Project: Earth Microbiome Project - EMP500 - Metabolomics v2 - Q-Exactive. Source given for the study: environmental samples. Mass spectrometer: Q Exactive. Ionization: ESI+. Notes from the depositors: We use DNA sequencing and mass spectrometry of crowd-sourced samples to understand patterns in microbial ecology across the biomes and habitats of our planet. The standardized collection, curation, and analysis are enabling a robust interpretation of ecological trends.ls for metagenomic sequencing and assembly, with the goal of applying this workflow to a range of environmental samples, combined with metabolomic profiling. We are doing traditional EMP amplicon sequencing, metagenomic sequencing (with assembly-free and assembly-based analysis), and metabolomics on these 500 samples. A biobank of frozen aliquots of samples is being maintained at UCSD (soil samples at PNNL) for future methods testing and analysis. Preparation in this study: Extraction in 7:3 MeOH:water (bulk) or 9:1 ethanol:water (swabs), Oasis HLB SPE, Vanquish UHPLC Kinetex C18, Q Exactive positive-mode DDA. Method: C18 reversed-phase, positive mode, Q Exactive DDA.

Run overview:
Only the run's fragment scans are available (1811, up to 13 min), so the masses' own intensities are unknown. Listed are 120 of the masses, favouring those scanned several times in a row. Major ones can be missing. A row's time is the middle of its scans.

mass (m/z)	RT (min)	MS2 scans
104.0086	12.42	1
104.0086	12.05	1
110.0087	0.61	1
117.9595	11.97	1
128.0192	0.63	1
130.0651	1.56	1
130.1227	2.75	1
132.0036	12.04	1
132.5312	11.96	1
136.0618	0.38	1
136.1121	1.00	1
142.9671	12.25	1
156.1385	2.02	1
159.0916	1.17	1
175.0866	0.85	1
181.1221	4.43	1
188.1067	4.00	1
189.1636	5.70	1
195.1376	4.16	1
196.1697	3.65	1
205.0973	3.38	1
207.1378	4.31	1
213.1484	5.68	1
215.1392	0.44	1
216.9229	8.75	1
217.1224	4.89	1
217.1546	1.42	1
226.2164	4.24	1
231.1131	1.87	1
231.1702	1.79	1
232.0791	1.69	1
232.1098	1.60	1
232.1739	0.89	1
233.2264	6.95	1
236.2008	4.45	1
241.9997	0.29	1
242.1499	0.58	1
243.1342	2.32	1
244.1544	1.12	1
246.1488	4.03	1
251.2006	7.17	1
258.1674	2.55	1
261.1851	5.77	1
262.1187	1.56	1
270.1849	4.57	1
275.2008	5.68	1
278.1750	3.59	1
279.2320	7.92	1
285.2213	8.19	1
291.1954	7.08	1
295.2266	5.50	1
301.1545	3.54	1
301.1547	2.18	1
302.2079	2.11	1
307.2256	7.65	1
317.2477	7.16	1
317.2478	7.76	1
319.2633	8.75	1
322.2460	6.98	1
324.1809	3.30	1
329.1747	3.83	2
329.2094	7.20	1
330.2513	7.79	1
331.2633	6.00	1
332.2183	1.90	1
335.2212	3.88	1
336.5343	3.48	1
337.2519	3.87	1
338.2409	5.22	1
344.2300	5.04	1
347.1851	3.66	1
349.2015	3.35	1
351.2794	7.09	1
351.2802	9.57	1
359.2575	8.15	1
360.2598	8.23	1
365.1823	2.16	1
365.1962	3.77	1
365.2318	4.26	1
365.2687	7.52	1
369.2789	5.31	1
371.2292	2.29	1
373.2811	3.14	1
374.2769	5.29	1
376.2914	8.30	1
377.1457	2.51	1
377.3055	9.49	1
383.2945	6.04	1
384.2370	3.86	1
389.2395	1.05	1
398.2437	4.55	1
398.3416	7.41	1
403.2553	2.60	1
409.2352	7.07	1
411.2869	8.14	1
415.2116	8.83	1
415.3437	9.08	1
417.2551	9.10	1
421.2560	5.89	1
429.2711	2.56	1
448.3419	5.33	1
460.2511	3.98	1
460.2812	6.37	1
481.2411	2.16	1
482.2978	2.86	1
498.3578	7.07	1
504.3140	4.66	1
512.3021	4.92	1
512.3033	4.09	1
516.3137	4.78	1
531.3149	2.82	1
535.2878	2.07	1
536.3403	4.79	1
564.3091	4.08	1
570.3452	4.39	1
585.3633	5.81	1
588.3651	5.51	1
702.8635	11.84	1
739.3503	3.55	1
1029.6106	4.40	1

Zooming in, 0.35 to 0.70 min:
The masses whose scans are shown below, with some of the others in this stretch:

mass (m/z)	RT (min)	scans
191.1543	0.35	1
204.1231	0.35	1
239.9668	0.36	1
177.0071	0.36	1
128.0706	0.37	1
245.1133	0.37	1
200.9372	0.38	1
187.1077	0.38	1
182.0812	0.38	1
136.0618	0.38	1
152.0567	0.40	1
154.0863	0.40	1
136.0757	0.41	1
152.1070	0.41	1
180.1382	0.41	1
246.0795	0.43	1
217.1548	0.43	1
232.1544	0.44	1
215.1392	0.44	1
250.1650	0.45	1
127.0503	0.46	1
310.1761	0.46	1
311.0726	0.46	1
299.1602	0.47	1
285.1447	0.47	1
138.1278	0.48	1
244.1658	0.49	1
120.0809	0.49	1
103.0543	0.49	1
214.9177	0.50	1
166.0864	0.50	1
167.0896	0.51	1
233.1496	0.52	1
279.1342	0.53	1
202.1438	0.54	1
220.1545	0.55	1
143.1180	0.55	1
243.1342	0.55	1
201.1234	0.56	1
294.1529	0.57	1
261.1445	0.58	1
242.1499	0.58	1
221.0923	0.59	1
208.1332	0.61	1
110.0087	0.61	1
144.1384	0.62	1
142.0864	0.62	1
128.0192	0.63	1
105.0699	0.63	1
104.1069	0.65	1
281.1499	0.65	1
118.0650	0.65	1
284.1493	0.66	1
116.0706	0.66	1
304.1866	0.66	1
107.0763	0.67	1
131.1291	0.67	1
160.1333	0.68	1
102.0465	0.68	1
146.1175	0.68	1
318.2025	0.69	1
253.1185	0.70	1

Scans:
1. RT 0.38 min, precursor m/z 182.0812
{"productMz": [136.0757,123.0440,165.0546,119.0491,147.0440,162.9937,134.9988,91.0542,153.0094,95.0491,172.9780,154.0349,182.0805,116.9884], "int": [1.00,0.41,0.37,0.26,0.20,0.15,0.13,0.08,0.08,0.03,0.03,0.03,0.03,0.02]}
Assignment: [M+H]+ of Tyrosine (C9H11NO3); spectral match. NC(Cc1ccc(O)cc1)C(=O)O.
Annotated peaks: 182.0805 = precursor; 165.0546 = C9H9O3+ (NH3 lost); 147.0440 = C9H7O2+ (H2O + NH3 lost); 136.0757 = C8H10NO+ (CH2O2 lost); 123.0440 = C7H7O2+ (C2H5NO lost); 119.0491 = C8H7O+ (CH5NO2 lost); 95.0491 = C6H7O+ (C3H5NO2 lost); 91.0542 = C7H7+ (C2H5NO3 lost)

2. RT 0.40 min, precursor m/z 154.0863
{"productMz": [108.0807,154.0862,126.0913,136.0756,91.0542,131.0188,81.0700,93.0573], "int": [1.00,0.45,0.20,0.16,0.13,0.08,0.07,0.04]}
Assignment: Composition C8H12NO2+; not identified further.
Annotated peaks: 154.0862 = precursor; 136.0756 = C8H10NO+ (H2O lost); 126.0913 = C7H12NO+ (CO lost); 108.0807 = C7H10N+ (CH2O2 lost); 91.0542 = C7H7+ (CH5NO2 lost); 81.0700 = C6H9+ (C2H3NO2 lost)

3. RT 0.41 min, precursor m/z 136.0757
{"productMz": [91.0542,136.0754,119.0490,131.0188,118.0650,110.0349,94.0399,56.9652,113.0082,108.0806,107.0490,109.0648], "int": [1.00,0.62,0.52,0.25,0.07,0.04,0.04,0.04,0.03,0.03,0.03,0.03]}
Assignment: Composition C8H10NO+; not identified further. May be an in-source fragment.
Annotated peaks: 136.0754 = precursor; 119.0490 = C8H7O+ (NH3 lost); 118.0650 = C8H8N+ (H2O lost); 91.0542 = C7H7+ (CH3NO lost)

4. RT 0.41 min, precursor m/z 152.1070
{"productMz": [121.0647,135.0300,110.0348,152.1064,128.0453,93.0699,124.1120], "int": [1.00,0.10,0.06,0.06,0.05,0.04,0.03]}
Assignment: Composition C9H14NO+; not identified further.
Annotated peaks: 152.1064 = precursor; 121.0647 = C8H9O+ (CH5N lost); 93.0699 = C7H9+ (C2H5NO lost)

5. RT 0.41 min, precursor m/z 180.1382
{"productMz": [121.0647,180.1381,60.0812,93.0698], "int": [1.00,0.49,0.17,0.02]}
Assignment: Composition C11H18NO+; not identified further.
Annotated peaks: 180.1381 = precursor; 121.0647 = C8H9O+ (C3H9N lost); 60.0812 = C3H10N+

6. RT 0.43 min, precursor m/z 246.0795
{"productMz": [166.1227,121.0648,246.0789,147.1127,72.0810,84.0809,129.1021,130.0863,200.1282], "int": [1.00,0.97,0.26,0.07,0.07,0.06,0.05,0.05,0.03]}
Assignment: C10H16NO4S+; most likely C10H15NO4S as [M+H]+. No structure assigned. Class: Organic sulfuric acids and derivatives.
Possible structures for C10H15NO4S [M+H]+ (probability): CN(C)CCc1ccc(OS(=O)(=O)O)cc1 (in silico), p=15%; CN(C)CCc1cccc(OS(=O)(=O)O)c1 (in silico), p=8%; not listed, p=77%
Annotated peaks: 246.0789 = precursor; 166.1227 = C10H16NO+ (SO3 lost); 130.0863 = C6H12NO2+; 121.0648 = C8H9O+; 84.0809 = C5H10N+; 72.0810 = C4H10N+

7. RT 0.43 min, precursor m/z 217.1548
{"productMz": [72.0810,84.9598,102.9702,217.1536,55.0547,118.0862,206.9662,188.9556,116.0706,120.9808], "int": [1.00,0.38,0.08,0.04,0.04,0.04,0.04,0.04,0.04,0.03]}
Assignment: C10H21N2O3+; most likely C10H20N2O3 as [M+H]+. No structure assigned.
Possible structures for C10H20N2O3 [M+H]+ (probability): Valylvaline, CC(C)C(N)C(=O)NC(C(=O)O)C(C)C, p=16%; not listed, p=84%
Annotated peaks: 217.1536 = precursor; 118.0862 = C5H12NO2+ (C5H9NO lost); 72.0810 = C4H10N+; 55.0547 = C4H7+

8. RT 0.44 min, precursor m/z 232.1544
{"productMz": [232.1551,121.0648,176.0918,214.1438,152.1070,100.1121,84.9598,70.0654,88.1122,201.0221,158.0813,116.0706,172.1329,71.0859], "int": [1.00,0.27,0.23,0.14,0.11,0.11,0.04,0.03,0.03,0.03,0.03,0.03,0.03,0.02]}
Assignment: Composition C11H22NO4+; not identified further.
Annotated peaks: 232.1551 = precursor; 214.1438 = C11H20NO3+ (H2O lost); 176.0918 = C7H14NO4+ (C4H8 lost); 172.1329 = C9H18NO2+ (C2H4O2 lost); 158.0813 = C7H12NO3+ (C4H10O lost); 152.1070 = C9H14NO+; 121.0648 = C8H9O+; 116.0706 = C5H10NO2+; 100.1121 = C6H14N+; 88.1122 = C5H14N+; 71.0859 = C5H11+; 70.0654 = C4H8N+

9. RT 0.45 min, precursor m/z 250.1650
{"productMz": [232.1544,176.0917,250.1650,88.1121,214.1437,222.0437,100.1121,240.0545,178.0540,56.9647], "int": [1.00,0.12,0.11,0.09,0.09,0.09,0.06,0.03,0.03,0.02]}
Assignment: Level 3: related to *NC(C=O)C(O)C(O)C(O)CO with * = one 10:1 alkyl chain, with -C5H8 (-68.0626 Da). Formula C11H23NO5, [M+H]+. The scaffold is a hypothesis.
Annotated peaks: 250.1650 = precursor; 232.1544 = C11H22NO4+ (H2O lost); 214.1437 = C11H20NO3+ (2 H2O lost); 176.0917 = C7H14NO4+ (C4H10O lost); 100.1121 = C6H14N+; 88.1121 = C5H14N+

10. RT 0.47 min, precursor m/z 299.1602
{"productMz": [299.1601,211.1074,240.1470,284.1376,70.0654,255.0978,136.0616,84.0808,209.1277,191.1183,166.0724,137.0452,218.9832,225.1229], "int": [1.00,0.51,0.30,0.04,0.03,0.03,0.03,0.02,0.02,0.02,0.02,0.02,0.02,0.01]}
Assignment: C14H23N2O5+; most likely C14H22N2O5 as [M+H]+. No structure assigned.
Annotated peaks: 299.1601 = precursor; 255.0978 = C11H15N2O5+ (C3H8 lost); 240.1470 = C12H20N2O3+•; 211.1074 = C10H15N2O3+ (C4H8O2 lost); 70.0654 = C4H8N+

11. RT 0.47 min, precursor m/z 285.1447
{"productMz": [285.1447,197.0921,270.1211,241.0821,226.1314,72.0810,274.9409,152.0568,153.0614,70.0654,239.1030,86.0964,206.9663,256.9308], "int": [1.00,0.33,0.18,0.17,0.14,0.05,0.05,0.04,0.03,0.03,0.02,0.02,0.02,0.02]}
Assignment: [M+H]+ of C13H20N2O5. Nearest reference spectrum Palythene, CC=CNC1=C(OC)C(=NCC(=O)O)CC(O)(CO)C1; the fit is partial, so an isomer is as likely. The spectrum does not separate it from CCC=NC1=C(OC)C(=NCC(=O)O)CC(O)(CO)C1.
Annotated peaks: 285.1447 = precursor; 270.1211 = C12H18N2O5+•; 241.0821 = C10H13N2O5+ (C3H8 lost); 239.1030 = C11H15N2O4+ (C2H6O lost); 226.1314 = C11H18N2O3+•; 197.0921 = C9H13N2O3+ (C4H8O2 lost)

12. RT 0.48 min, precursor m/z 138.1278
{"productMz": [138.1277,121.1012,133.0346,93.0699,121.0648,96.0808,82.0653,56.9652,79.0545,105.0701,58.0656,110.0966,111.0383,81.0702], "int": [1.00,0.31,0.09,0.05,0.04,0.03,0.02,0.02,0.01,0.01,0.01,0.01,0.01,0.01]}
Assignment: Composition C9H16N+; not identified further.
Possible structures for C9H15N [M+H]+ (probability): 3,5,5-trimethylcyclohexa-1,3-dien-1-amine, CC1=CC(C)(C)CC(N)=C1, p=14%; 2,6,6-trimethylcyclohexa-1,3-dien-1-amine, CC1=C(N)C(C)(C)CC=C1, p=4%; not listed, p=82%
Annotated peaks: 138.1277 = precursor; 121.1012 = C9H13+ (NH3 lost); 96.0808 = C6H10N+ (C3H6 lost); 93.0699 = C7H9+ (C2H7N lost); 82.0653 = C5H8N+ (C4H8 lost); 79.0545 = C6H7+ (C3H9N lost)

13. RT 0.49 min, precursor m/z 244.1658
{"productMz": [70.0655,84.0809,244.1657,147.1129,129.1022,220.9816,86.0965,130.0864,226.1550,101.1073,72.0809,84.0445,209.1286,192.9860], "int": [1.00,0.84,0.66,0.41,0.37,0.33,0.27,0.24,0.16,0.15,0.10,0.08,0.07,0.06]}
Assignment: C11H22N3O3+; most likely C11H21N3O3 as [M+H]+. No structure assigned.
Possible structures for C11H21N3O3 [M+H]+ (probability): Lysylproline, NCCCCC(N)C(=O)N1CCCC1C(=O)O, p=10%; prolyllysine, NCCCCC(NC(=O)C1CCCN1)C(=O)O, p=10%; not listed, p=80%
Annotated peaks: 244.1657 = precursor; 226.1550 = C11H20N3O2+ (H2O lost); 209.1286 = C11H17N2O2+ (H2O + NH3 lost); 147.1129 = C6H15N2O2+ (C5H7NO lost); 130.0864 = C6H12NO2+; 129.1022 = C6H13N2O+; 101.1073 = C5H13N2+; 86.0965 = C5H12N+; 84.0809 = C5H10N+; 84.0445 = C4H6NO+; 72.0809 = C4H10N+; 70.0655 = C4H8N+

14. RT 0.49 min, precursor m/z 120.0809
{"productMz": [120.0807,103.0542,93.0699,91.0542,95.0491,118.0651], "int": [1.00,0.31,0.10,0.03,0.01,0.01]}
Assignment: Composition C8H10N+; not identified further.
Annotated peaks: 120.0807 = precursor; 103.0542 = C8H7+ (NH3 lost); 93.0699 = C7H9+ (HCN lost); 91.0542 = C7H7+ (CH3N lost)

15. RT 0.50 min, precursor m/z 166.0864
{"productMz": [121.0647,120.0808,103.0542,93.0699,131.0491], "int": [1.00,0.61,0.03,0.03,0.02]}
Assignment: C9H12NO2+; most likely C9H11NO2 as [M+H]+. No structure assigned.
Annotated peaks: 121.0647 = C8H9O+ (CH3NO lost); 120.0808 = C8H10N+ (CH2O2 lost)

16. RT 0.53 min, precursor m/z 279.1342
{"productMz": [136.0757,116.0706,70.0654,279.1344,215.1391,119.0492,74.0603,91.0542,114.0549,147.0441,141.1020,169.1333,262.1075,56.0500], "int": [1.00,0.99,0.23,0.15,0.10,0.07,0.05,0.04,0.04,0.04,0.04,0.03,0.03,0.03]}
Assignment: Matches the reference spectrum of tyrosyl-proline. Formula C14H18N2O4, ion [M+H]+, structure O=C(C(N)Cc1ccc(O)cc1)N1CCCC1C(=O)O.
Annotated peaks: 279.1344 = precursor; 262.1075 = C14H16NO4+ (NH3 lost); 147.0441 = C9H7O2+; 136.0757 = C8H10NO+ tyrosine immonium; 119.0492 = C8H7O+; 116.0706 = C5H10NO2+ (piece *N1CCCC1C(=O)O); 114.0549 = C5H8NO2+ (piece *N1CCCC1C(=O)O); 91.0542 = C7H7+ benzyl/tropylium; 70.0654 = C4H8N+ pyrrolinium (proline/pyrrolidine immonium)

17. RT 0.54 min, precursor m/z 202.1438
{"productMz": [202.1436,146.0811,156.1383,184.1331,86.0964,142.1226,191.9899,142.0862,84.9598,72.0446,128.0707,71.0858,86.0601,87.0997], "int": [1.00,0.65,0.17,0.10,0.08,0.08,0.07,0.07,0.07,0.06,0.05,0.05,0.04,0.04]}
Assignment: Composition C10H20NO3+; not identified further.
Annotated peaks: 202.1436 = precursor; 184.1331 = C10H18NO2+ (H2O lost); 156.1383 = C9H18NO+ (CH2O2 lost); 146.0811 = C6H12NO3+ (C4H8 lost); 142.1226 = C8H16NO+ (C2H4O2 lost); 142.0862 = C7H12NO2+ (C3H8O lost); 128.0707 = C6H10NO2+ (C4H10O lost); 86.0964 = C5H12N+; 86.0601 = C4H8NO+; 72.0446 = C3H6NO+; 71.0858 = C5H11+

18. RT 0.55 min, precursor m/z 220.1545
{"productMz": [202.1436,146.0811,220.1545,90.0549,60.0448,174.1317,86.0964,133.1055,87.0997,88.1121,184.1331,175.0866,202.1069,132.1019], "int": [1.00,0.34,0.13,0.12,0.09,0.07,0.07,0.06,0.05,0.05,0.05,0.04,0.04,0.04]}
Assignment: C10H22NO4+; most likely C10H21NO4 as [M+H]+. No structure assigned.
Annotated peaks: 220.1545 = precursor; 202.1436 = C10H20NO3+ (H2O lost); 184.1331 = C10H18NO2+ (2 H2O lost); 146.0811 = C6H12NO3+ (C4H10O lost); 90.0549 = C3H8NO2+; 88.1121 = C5H14N+; 86.0964 = C5H12N+; 60.0448 = C2H6NO+

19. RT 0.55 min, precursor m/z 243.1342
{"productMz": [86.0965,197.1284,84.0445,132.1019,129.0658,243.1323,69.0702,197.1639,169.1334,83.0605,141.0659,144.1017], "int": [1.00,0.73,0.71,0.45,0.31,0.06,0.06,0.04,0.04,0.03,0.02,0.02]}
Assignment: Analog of Pyroglutamylvaline (CC(C)C(NC(=O)C1CCC(=O)N1)C(=O)O); mass difference +14.0157, +CH2. Formula C11H18N2O4, [M+H]+. Most simply one more CH2 (methylated form or homolog), position undetermined. The formula is firmer than the structure.
Annotated peaks: 243.1323 = precursor; 197.1284 = C10H17N2O2+ (CH2O2 lost); 169.1334 = C9H17N2O+ (C2H2O3 lost); 132.1019 = C6H14NO2+; 129.0658 = C5H9N2O2+; 86.0965 = C5H12N+; 84.0445 = C4H6NO+; 69.0702 = C5H9+

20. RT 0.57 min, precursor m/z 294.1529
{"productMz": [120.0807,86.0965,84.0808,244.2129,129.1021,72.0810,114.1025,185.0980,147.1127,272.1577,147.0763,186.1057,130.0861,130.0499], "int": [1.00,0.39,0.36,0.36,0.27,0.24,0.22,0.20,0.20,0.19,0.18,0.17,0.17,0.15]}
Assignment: Low-mass fragments fit 147.1127 C6H15N2O2+, 147.0763 C5H11N2O3+, 130.0861 C6H12NO2+, 130.0499 C5H8NO3+, 129.1021 C6H13N2O+, 120.0807 C8H10N+, 114.1025 C5H12N3+, 86.0965 C5H12N+, 84.0808 C5H10N+, 72.0810 C4H10N+. Formula: undetermined. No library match.

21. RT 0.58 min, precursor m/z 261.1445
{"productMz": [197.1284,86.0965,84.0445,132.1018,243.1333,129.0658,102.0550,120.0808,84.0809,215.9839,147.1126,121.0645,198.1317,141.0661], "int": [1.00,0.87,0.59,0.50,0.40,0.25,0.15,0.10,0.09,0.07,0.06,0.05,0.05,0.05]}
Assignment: C11H21N2O5+; most likely C11H20N2O5 as [M+H]+. No structure assigned.
Possible structures for C11H20N2O5 [M+H]+ (probability): glutamylisoleucine, CCC(C)C(NC(=O)C(N)CCC(=O)O)C(=O)O, p=43%; Glu-Leu, CC(C)CC(NC(=O)C(N)CCC(=O)O)C(=O)O, p=3%; gamma-Glu-Ile, CCC(C)C(NC(=O)CCC(N)C(=O)O)C(=O)O, p=3%; not listed, p=51%
Annotated peaks: 243.1333 = C11H19N2O4+ (H2O lost); 197.1284 = C10H17N2O2+ (CH2O2 + H2O lost); 147.1126 = C6H15N2O2+; 141.0661 = C6H9N2O2+; 132.1018 = C6H14NO2+; 129.0658 = C5H9N2O2+; 121.0645 = C8H9O+; 120.0808 = C8H10N+; 102.0550 = C4H8NO2+; 86.0965 = C5H12N+; 84.0809 = C5H10N+; 84.0445 = C4H6NO+

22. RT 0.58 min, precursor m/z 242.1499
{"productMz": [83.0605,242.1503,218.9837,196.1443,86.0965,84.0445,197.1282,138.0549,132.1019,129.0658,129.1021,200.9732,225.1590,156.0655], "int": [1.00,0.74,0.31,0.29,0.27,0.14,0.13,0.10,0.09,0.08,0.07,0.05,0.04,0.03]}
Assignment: Composition C11H20N3O3+; not identified further.
Possible structures (probability): Gln-Leu, CC(C)CC(NC(=O)C(N)CCC(N)=O)C(=O)O as [M+H-H2O]+, p=8%; CC(C)CC1NC(=O)C(CCC(N)=O)NC1=O as [M+H]+, p=6%; Gln-Ile, CCC(C)C(NC(=O)C(N)CCC(N)=O)C(=O)O as [M+H-H2O]+, p=3%; not listed, p=83%
Annotated peaks: 242.1503 = precursor; 197.1282 = C10H17N2O2+ (CH3NO lost); 196.1443 = C10H18N3O+ (CH2O2 lost); 138.0549 = C7H8NO2+; 132.1019 = C6H14NO2+; 129.1021 = C6H13N2O+; 129.0658 = C5H9N2O2+; 86.0965 = C5H12N+; 84.0445 = C4H6NO+; 83.0605 = C4H7N2+

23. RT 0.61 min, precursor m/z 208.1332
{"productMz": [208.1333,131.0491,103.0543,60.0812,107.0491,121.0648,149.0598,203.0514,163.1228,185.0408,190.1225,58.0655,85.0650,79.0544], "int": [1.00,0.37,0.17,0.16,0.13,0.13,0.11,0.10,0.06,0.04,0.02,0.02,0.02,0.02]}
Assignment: Composition C12H18NO2+; not identified further.
Annotated peaks: 208.1333 = precursor; 190.1225 = C12H16NO+ (H2O lost); 149.0598 = C9H9O2+ (C3H9N lost); 131.0491 = C9H7O+; 121.0648 = C8H9O+ (C4H9NO lost); 107.0491 = C7H7O+; 103.0543 = C8H7+; 85.0650 = C5H9O+; 79.0544 = C6H7+; 60.0812 = C3H10N+; 58.0655 = C3H8N+

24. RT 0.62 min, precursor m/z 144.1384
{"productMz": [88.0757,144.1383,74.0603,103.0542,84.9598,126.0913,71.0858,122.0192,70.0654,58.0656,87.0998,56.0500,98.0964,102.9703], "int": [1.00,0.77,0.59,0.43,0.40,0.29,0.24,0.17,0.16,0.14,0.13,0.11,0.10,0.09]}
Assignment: C8H18NO+; most likely C8H17NO as [M+H]+. No structure assigned.
Annotated peaks: 144.1383 = precursor; 98.0964 = C6H12N+ (C2H6O lost); 88.0757 = C4H10NO+ (C4H8 lost); 74.0603 = C3H8NO+ (C5H10 lost); 71.0858 = C5H11+ (C3H7NO lost); 70.0654 = C4H8N+ (C4H10O lost); 58.0656 = C3H8N+ (C5H10O lost); 56.0500 = C3H6N+ (C5H12O lost)

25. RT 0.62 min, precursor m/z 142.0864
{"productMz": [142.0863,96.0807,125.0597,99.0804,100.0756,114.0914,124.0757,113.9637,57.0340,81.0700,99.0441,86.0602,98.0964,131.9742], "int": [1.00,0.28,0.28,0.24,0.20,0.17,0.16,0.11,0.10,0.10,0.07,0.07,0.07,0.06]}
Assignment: Composition C7H12NO2+; not identified further.
Annotated peaks: 142.0863 = precursor; 125.0597 = C7H9O2+ (NH3 lost); 124.0757 = C7H10NO+ (H2O lost); 114.0914 = C6H12NO+ (CO lost); 100.0756 = C5H10NO+ (C2H2O lost); 99.0804 = C6H11O+ (HNCO lost); 99.0441 = C5H7O2+ (C2H5N lost); 98.0964 = C6H12N+ (CO2 lost); 96.0807 = C6H10N+ (CH2O2 lost); 86.0602 = C4H8NO+ (C3H4O lost); 81.0700 = C6H9+ (CH3NO2 lost); 57.0340 = C3H5O+ (C4H7NO lost)

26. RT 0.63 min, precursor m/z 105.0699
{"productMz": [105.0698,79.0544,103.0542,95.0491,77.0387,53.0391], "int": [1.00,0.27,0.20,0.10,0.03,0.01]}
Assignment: Composition C8H9+; not identified further.
Annotated peaks: 105.0698 = precursor; 79.0544 = C6H7+ (C2H2 lost); 77.0387 = C6H5+ (C2H4 lost); 53.0391 = C4H5+ (C4H4 lost)

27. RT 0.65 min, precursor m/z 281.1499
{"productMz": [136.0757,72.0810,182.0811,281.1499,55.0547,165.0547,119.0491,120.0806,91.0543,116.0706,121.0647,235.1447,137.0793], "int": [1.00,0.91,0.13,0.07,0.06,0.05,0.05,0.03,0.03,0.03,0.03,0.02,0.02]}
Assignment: [M+H]+, C14H20N2O4, N(C(=O)C(N)C(C)C)C(Cc1ccc(O)cc1)C(=O)O, Val-Tyr [level 2] Could also be Tyrosyl-Valine (CC(C)C(NC(=O)C(N)Cc1ccc(O)cc1)C(=O)O).
Annotated peaks: 281.1499 = precursor; 235.1447 = C13H19N2O2+ (CH2O2 lost); 182.0811 = C9H12NO3+ (C5H9NO lost); 165.0547 = C9H9O3+; 136.0757 = C8H10NO+; 119.0491 = C8H7O+; 91.0543 = C7H7+; 72.0810 = C4H10N+; 55.0547 = C4H7+

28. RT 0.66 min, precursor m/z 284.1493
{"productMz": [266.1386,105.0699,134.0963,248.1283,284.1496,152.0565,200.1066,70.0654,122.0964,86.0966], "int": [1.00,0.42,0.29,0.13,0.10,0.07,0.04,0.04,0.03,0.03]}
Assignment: Level 3: related to the [M+H]+ ion of a known compound, OCC(O)C(O)C(O)C(CO)NCCc1ccccc1, with -H2 (-2.0157 Da). Formula C14H21NO5, [M+H]+. Suggests two fewer hydrogens (one more ring or double bond). The link is tentative.
Annotated peaks: 284.1496 = precursor; 266.1386 = C14H20NO4+ (H2O lost); 248.1283 = C14H18NO3+ (2 H2O lost); 134.0963 = C9H12N+; 122.0964 = C8H12N+; 105.0699 = C8H9+

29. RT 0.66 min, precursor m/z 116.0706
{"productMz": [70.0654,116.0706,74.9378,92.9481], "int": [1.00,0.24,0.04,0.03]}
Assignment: C5H10NO2+; most likely C5H9NO2 as [M+H]+. No structure assigned.
Possible structures for C5H9NO2 [M+H]+ (probability): Proline, O=C(O)C1CCCN1, p=34%; Allylglycine, C=CCC(N)C(=O)O, p=5%; not listed, p=61%
Annotated peaks: 116.0706 = precursor; 70.0654 = C4H8N+ (CH2O2 lost)

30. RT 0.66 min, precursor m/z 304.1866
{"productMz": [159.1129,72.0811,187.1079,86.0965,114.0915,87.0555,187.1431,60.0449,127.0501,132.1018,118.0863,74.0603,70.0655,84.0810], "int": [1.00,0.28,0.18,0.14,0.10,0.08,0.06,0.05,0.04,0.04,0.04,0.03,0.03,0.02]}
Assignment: C13H26N3O5+; most likely C13H25N3O5 as [M+H]+. No structure assigned.
Possible structures for C13H25N3O5 [M+H]+ (probability): Ser-Val-Val, CC(C)C(NC(=O)C(NC(=O)C(N)CO)C(C)C)C(=O)O, p=32%; not listed, p=68%
Annotated peaks: 187.1079 = C8H15N2O3+; 159.1129 = C7H15N2O2+; 132.1018 = C6H14NO2+; 127.0501 = C5H7N2O2+; 114.0915 = C6H12NO+; 87.0555 = C3H7N2O+; 86.0965 = C5H12N+; 72.0811 = C4H10N+; 60.0449 = C2H6NO+

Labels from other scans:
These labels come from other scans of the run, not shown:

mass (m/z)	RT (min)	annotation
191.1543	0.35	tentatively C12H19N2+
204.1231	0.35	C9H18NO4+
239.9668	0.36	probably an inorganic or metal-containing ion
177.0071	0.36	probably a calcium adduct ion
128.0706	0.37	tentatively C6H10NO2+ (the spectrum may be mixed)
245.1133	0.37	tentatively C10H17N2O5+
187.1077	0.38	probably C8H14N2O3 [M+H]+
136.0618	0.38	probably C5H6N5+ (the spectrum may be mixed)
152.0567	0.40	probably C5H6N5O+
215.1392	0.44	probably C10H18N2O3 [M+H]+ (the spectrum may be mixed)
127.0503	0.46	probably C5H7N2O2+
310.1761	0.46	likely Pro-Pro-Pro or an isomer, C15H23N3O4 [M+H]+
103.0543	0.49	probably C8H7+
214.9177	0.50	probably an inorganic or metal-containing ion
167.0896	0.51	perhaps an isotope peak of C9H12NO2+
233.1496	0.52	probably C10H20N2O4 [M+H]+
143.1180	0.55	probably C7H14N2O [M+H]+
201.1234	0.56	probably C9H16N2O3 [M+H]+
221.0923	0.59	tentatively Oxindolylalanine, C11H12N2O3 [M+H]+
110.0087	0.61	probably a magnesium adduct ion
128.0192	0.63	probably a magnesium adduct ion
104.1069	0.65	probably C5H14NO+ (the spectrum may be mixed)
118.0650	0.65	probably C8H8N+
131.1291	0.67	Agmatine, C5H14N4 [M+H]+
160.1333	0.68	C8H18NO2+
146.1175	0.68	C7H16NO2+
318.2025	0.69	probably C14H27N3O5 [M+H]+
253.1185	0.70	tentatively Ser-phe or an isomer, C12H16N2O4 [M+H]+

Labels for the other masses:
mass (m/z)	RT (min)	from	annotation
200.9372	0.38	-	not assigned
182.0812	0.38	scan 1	putatively Tyrosine, C9H11NO3 [M+H]+
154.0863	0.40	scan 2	C8H12NO2+
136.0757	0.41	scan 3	C8H10NO+
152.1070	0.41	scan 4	C9H14NO+
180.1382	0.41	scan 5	C11H18NO+
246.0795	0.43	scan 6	probably C10H15NO4S [M+H]+
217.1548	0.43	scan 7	probably C10H20N2O3 [M+H]+
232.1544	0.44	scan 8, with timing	probably [M+H-H2O]+ of the molecule that gives 250.1650 (C11H23NO5)
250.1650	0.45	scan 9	probably C11H23NO5 [M+H]+
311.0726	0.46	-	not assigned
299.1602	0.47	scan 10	probably C14H22N2O5 [M+H]+
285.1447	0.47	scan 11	tentatively Palythene or an isomer, C13H20N2O5 [M+H]+
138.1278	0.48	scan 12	C9H16N+
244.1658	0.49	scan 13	probably C11H21N3O3 [M+H]+
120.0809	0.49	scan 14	C8H10N+
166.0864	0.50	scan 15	probably C9H11NO2 [M+H]+
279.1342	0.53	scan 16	putatively tyrosyl-proline, C14H18N2O4 [M+H]+
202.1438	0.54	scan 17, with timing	probably [M+H-H2O]+ of the molecule that gives 220.1545 (C10H21NO4)
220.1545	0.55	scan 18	probably C10H21NO4 [M+H]+
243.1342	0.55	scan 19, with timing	probably [M+H-H2O]+ of the molecule that gives 261.1445 (C11H20N2O5)
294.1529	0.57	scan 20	not assigned
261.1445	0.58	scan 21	probably C11H20N2O5 [M+H]+
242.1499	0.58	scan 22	C11H20N3O3+
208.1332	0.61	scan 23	C12H18NO2+
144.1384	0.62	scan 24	probably C8H17NO [M+H]+
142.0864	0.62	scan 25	C7H12NO2+
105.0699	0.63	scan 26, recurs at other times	C8H9+ (perhaps background, or a peak's tail)
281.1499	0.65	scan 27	putatively Val-Tyr or an isomer, C14H20N2O4 [M+H]+
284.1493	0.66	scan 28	probably C14H21NO5 [M+H]+
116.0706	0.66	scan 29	probably C5H9NO2 [M+H]+
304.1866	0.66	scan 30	probably C13H25N3O5 [M+H]+
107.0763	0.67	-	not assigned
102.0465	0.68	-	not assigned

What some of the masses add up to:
- At 0.45 min, 2 masses probably come from one molecule, C11H23NO5: 250.1650 [M+H]+ and 232.1544 [M+H-H2O]+.
- At 0.55 min, 2 masses probably come from one molecule, C10H21NO4: 220.1545 [M+H]+ and 202.1438 [M+H-H2O]+.
- At 0.58 min, 2 masses probably come from one molecule, C11H20N2O5: 261.1445 [M+H]+ and 243.1342 [M+H-H2O]+.